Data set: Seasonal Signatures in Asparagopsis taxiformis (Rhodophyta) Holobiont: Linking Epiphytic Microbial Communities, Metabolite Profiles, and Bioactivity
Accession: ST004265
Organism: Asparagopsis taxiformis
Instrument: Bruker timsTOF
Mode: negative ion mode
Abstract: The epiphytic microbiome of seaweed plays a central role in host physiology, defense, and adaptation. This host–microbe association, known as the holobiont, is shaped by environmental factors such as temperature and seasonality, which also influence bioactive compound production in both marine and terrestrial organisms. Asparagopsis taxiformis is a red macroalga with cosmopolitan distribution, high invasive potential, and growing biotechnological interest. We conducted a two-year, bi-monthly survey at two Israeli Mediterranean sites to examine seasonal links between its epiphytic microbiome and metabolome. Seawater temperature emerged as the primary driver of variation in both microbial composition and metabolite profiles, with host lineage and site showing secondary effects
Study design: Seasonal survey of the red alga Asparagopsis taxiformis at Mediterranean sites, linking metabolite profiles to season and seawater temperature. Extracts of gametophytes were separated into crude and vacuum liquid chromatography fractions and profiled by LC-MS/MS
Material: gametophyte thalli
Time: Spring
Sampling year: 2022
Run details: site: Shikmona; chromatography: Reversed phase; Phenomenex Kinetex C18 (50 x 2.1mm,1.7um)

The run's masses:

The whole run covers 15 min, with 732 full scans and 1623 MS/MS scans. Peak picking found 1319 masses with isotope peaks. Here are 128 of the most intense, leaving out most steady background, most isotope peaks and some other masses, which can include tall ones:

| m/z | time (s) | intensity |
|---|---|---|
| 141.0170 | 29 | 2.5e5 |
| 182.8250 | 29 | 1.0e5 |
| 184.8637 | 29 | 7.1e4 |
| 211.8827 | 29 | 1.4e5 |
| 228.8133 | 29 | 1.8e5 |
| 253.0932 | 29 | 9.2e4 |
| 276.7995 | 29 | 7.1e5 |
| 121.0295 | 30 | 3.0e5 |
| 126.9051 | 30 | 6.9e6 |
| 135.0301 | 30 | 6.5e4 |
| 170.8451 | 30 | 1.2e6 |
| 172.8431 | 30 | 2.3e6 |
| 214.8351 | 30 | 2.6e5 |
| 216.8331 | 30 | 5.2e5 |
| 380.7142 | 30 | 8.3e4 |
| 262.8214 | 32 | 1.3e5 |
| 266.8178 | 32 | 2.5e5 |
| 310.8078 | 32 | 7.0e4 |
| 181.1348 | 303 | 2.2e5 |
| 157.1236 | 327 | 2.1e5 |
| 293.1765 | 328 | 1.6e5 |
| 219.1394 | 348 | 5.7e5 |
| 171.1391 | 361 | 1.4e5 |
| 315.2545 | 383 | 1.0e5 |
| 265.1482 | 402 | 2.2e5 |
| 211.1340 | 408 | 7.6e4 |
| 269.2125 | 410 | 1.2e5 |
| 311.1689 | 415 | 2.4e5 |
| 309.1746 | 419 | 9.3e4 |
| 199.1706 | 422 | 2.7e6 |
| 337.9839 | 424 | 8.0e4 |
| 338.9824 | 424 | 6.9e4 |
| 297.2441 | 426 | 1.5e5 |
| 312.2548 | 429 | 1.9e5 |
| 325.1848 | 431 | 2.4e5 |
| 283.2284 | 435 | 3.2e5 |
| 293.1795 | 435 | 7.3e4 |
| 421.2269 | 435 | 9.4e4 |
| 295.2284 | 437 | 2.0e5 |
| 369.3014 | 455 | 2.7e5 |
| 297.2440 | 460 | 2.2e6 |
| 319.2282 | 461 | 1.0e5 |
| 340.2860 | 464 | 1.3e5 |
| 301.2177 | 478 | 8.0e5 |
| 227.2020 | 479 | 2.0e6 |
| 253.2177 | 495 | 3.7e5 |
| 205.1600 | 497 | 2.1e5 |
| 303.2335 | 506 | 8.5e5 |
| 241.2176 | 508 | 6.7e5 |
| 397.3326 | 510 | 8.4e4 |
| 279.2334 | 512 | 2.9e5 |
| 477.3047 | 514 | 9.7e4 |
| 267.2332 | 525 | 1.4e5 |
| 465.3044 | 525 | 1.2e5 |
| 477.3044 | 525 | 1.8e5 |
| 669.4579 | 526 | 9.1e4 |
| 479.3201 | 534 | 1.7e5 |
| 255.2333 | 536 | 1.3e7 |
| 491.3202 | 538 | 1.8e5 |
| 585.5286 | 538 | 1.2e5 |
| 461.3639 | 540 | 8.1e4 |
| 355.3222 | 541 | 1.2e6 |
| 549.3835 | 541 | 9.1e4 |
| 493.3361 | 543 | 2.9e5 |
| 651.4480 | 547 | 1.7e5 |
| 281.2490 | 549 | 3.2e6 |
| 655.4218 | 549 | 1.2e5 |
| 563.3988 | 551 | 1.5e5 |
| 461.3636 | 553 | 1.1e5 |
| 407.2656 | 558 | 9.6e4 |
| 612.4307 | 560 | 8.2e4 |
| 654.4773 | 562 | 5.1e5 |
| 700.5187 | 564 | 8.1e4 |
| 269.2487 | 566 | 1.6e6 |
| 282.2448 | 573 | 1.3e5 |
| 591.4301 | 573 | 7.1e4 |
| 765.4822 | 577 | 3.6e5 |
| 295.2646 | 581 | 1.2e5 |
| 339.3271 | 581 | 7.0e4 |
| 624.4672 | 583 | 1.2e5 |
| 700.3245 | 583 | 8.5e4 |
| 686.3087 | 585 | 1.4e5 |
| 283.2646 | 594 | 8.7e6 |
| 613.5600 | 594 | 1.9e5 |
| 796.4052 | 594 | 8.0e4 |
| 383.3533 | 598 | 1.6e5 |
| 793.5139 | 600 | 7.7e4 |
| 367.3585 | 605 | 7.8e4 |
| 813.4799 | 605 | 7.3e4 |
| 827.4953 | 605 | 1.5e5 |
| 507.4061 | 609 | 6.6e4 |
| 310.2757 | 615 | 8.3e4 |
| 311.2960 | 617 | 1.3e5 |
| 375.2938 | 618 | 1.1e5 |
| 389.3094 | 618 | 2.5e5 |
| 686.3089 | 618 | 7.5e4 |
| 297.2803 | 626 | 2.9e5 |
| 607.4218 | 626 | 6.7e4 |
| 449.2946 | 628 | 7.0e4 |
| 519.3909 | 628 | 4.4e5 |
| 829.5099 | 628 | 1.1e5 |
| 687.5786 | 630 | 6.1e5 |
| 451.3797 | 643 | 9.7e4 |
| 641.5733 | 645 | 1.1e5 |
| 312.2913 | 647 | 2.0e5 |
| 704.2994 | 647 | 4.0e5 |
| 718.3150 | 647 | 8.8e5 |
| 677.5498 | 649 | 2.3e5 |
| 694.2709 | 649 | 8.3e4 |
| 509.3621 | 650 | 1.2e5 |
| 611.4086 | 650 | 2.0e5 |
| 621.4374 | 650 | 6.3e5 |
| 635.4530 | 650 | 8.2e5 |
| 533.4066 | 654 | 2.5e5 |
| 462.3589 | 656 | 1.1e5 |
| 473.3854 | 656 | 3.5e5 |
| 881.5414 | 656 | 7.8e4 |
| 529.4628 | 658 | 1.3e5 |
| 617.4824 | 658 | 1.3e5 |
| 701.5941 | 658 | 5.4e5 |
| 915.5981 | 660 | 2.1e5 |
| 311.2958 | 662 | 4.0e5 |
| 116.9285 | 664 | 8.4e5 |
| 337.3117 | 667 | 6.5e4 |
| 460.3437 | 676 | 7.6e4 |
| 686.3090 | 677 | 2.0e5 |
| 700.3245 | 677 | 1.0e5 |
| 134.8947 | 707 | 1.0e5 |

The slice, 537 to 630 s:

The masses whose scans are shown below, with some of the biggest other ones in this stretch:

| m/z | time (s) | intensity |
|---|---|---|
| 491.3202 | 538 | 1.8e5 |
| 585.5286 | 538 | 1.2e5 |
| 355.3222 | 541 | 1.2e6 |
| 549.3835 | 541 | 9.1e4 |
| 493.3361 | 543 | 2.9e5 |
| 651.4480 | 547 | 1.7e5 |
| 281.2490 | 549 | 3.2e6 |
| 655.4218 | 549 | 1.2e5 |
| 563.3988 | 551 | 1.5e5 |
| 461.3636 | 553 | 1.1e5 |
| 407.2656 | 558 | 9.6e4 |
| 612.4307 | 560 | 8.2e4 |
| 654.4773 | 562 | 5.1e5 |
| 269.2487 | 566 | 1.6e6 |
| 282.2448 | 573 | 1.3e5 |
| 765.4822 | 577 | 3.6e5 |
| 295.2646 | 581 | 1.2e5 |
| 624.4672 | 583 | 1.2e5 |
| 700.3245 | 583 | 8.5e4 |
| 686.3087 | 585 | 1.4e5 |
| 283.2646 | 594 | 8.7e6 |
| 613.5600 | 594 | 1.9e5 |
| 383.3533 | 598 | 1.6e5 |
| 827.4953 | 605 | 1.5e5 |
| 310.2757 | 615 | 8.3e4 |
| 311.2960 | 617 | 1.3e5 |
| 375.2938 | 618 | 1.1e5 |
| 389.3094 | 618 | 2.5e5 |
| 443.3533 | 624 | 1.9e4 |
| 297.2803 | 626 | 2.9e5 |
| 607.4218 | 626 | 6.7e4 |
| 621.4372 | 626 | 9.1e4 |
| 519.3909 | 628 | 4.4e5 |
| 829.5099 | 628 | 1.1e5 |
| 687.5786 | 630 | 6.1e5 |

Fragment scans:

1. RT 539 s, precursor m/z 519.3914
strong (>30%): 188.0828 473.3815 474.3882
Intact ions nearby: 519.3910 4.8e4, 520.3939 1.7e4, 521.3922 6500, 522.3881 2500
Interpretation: The ion is C28H55O8-. This scan alone may not settle the call.

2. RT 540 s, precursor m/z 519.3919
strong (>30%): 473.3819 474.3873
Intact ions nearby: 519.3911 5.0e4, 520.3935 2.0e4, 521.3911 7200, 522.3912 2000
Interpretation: The ion is C28H55O8-. This scan alone may not settle the call.

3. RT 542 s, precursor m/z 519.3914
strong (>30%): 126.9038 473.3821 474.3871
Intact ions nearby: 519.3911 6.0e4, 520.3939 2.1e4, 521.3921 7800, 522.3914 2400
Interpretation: The ion is C28H55O8-. This scan alone may not settle the call.

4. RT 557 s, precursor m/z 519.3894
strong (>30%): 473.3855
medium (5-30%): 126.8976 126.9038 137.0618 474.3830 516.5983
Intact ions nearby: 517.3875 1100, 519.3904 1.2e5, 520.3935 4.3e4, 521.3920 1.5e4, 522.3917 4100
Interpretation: Best ion formula, uncertain: C28H55O8-. This scan alone may not settle the call. (p = 0.86).
Peak assignments:
- 137.0618 C8H9O2-
- 473.3855 C27H53O6-

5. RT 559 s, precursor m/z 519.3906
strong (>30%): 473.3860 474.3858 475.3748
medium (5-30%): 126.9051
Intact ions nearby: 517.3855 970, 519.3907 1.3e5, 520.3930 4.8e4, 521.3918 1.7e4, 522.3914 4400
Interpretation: The ion is C28H55O8-. This scan alone may not settle the call. (p = 0.92).
Peak assignments:
- 473.3860 C27H53O6-

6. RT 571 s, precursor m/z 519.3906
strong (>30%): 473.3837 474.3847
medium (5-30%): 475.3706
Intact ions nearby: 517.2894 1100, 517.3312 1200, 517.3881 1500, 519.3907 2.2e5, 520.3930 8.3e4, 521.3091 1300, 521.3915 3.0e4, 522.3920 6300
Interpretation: The ion is C28H55O8-. This scan alone may not settle the call. (p = 0.95).
Peak assignments:
- 473.3837 C27H53O6-

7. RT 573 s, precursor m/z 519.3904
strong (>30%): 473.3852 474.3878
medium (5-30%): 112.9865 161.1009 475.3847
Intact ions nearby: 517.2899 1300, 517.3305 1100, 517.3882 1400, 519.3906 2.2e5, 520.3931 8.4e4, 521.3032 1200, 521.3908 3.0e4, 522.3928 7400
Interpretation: The ion is C28H55O8-. This scan alone may not settle the call. (p = 0.95).
Peak assignments:
- 473.3852 C27H53O6-

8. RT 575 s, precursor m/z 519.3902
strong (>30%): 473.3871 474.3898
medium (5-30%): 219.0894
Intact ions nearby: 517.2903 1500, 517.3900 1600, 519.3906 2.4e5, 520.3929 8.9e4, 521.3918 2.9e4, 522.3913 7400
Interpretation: The ion is C28H55O8-. This scan alone may not settle the call.

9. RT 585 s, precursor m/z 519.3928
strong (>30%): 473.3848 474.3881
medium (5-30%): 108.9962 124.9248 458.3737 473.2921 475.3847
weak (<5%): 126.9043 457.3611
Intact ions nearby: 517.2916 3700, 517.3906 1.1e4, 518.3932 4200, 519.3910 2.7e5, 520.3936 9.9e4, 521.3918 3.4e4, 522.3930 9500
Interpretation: The ion is C28H55O8-. This scan alone may not settle the call. (p = 0.95).
Peak assignments:
- 473.3848 C27H53O6-

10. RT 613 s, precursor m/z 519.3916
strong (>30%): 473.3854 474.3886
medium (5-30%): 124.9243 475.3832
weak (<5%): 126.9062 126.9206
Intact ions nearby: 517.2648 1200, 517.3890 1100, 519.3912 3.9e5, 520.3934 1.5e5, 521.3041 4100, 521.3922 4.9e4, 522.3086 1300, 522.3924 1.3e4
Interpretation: The ion is C28H55O8-. This scan alone may not settle the call. (p = 0.96).
Peak assignments:
- 473.3854 C27H53O6-

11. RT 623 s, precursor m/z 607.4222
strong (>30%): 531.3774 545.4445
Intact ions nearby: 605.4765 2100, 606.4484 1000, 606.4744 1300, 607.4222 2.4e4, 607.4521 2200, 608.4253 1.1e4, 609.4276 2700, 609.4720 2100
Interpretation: Best ion formula, uncertain: C35H59O8-. This scan alone may not settle the call. Much of the strong signal is not assigned to this ion.

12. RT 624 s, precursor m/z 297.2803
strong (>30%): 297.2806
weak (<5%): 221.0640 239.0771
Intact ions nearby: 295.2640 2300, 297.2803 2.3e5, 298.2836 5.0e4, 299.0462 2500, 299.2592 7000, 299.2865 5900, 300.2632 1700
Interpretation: Likely formula C19H38O2 ([M-H]-, ion C19H37O2-).

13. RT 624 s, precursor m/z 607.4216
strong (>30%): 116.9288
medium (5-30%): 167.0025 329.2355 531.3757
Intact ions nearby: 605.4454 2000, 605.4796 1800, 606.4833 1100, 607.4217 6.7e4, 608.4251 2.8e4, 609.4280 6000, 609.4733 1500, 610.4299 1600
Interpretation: Best ion formula, uncertain: C35H59O8-. This scan alone may not settle the call. Much of the strong signal is not assigned to this ion.

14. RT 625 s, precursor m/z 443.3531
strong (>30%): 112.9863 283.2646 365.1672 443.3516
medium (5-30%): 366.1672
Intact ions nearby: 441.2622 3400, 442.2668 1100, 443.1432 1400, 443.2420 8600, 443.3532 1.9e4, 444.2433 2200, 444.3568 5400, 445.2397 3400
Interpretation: The ion is C29H47O3-. This scan alone may not settle the call.

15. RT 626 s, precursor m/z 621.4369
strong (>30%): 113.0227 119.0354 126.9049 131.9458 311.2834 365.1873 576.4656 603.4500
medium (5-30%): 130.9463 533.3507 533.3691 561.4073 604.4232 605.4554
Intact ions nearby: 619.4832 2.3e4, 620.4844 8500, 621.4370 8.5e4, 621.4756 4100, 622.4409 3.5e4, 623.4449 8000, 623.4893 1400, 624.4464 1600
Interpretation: Best ion formula, uncertain: C36H61O8-. Much of the strong signal is not assigned to this ion.

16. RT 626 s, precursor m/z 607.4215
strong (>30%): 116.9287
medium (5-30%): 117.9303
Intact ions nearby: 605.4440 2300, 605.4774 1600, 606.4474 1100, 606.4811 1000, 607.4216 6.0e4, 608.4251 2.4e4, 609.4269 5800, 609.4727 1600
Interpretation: Best ion formula, uncertain: C35H59O8-. This scan alone may not settle the call. Much of the strong signal is not assigned to this ion.

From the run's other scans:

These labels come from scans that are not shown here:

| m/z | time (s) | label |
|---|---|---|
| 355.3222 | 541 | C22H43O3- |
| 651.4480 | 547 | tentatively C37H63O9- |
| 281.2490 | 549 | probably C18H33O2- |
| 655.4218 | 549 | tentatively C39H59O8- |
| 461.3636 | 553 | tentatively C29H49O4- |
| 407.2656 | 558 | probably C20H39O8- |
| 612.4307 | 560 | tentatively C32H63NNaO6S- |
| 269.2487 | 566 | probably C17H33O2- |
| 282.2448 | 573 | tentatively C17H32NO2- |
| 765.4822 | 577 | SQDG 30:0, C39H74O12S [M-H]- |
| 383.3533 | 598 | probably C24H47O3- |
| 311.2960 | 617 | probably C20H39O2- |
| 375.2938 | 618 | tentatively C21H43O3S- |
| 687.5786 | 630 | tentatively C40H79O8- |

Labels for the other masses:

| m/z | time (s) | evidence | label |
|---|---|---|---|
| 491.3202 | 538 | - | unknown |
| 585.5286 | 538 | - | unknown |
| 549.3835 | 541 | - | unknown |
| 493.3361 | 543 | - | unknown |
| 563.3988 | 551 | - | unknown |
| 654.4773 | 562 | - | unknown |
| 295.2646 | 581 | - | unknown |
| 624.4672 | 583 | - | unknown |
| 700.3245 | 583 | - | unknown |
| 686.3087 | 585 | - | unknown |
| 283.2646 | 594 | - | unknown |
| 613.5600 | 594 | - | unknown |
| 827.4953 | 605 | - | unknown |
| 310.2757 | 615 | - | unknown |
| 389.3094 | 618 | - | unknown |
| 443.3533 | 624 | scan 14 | probably C29H47O3- |
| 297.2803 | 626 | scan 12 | probably C19H38O2 [M-H]- |
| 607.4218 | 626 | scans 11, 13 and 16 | tentatively C35H59O8- (the spectrum may be mixed) |
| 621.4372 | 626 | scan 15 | tentatively C36H61O8- (the spectrum may be mixed) |
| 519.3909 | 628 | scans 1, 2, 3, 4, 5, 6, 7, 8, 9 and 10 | probably C28H55O8- |
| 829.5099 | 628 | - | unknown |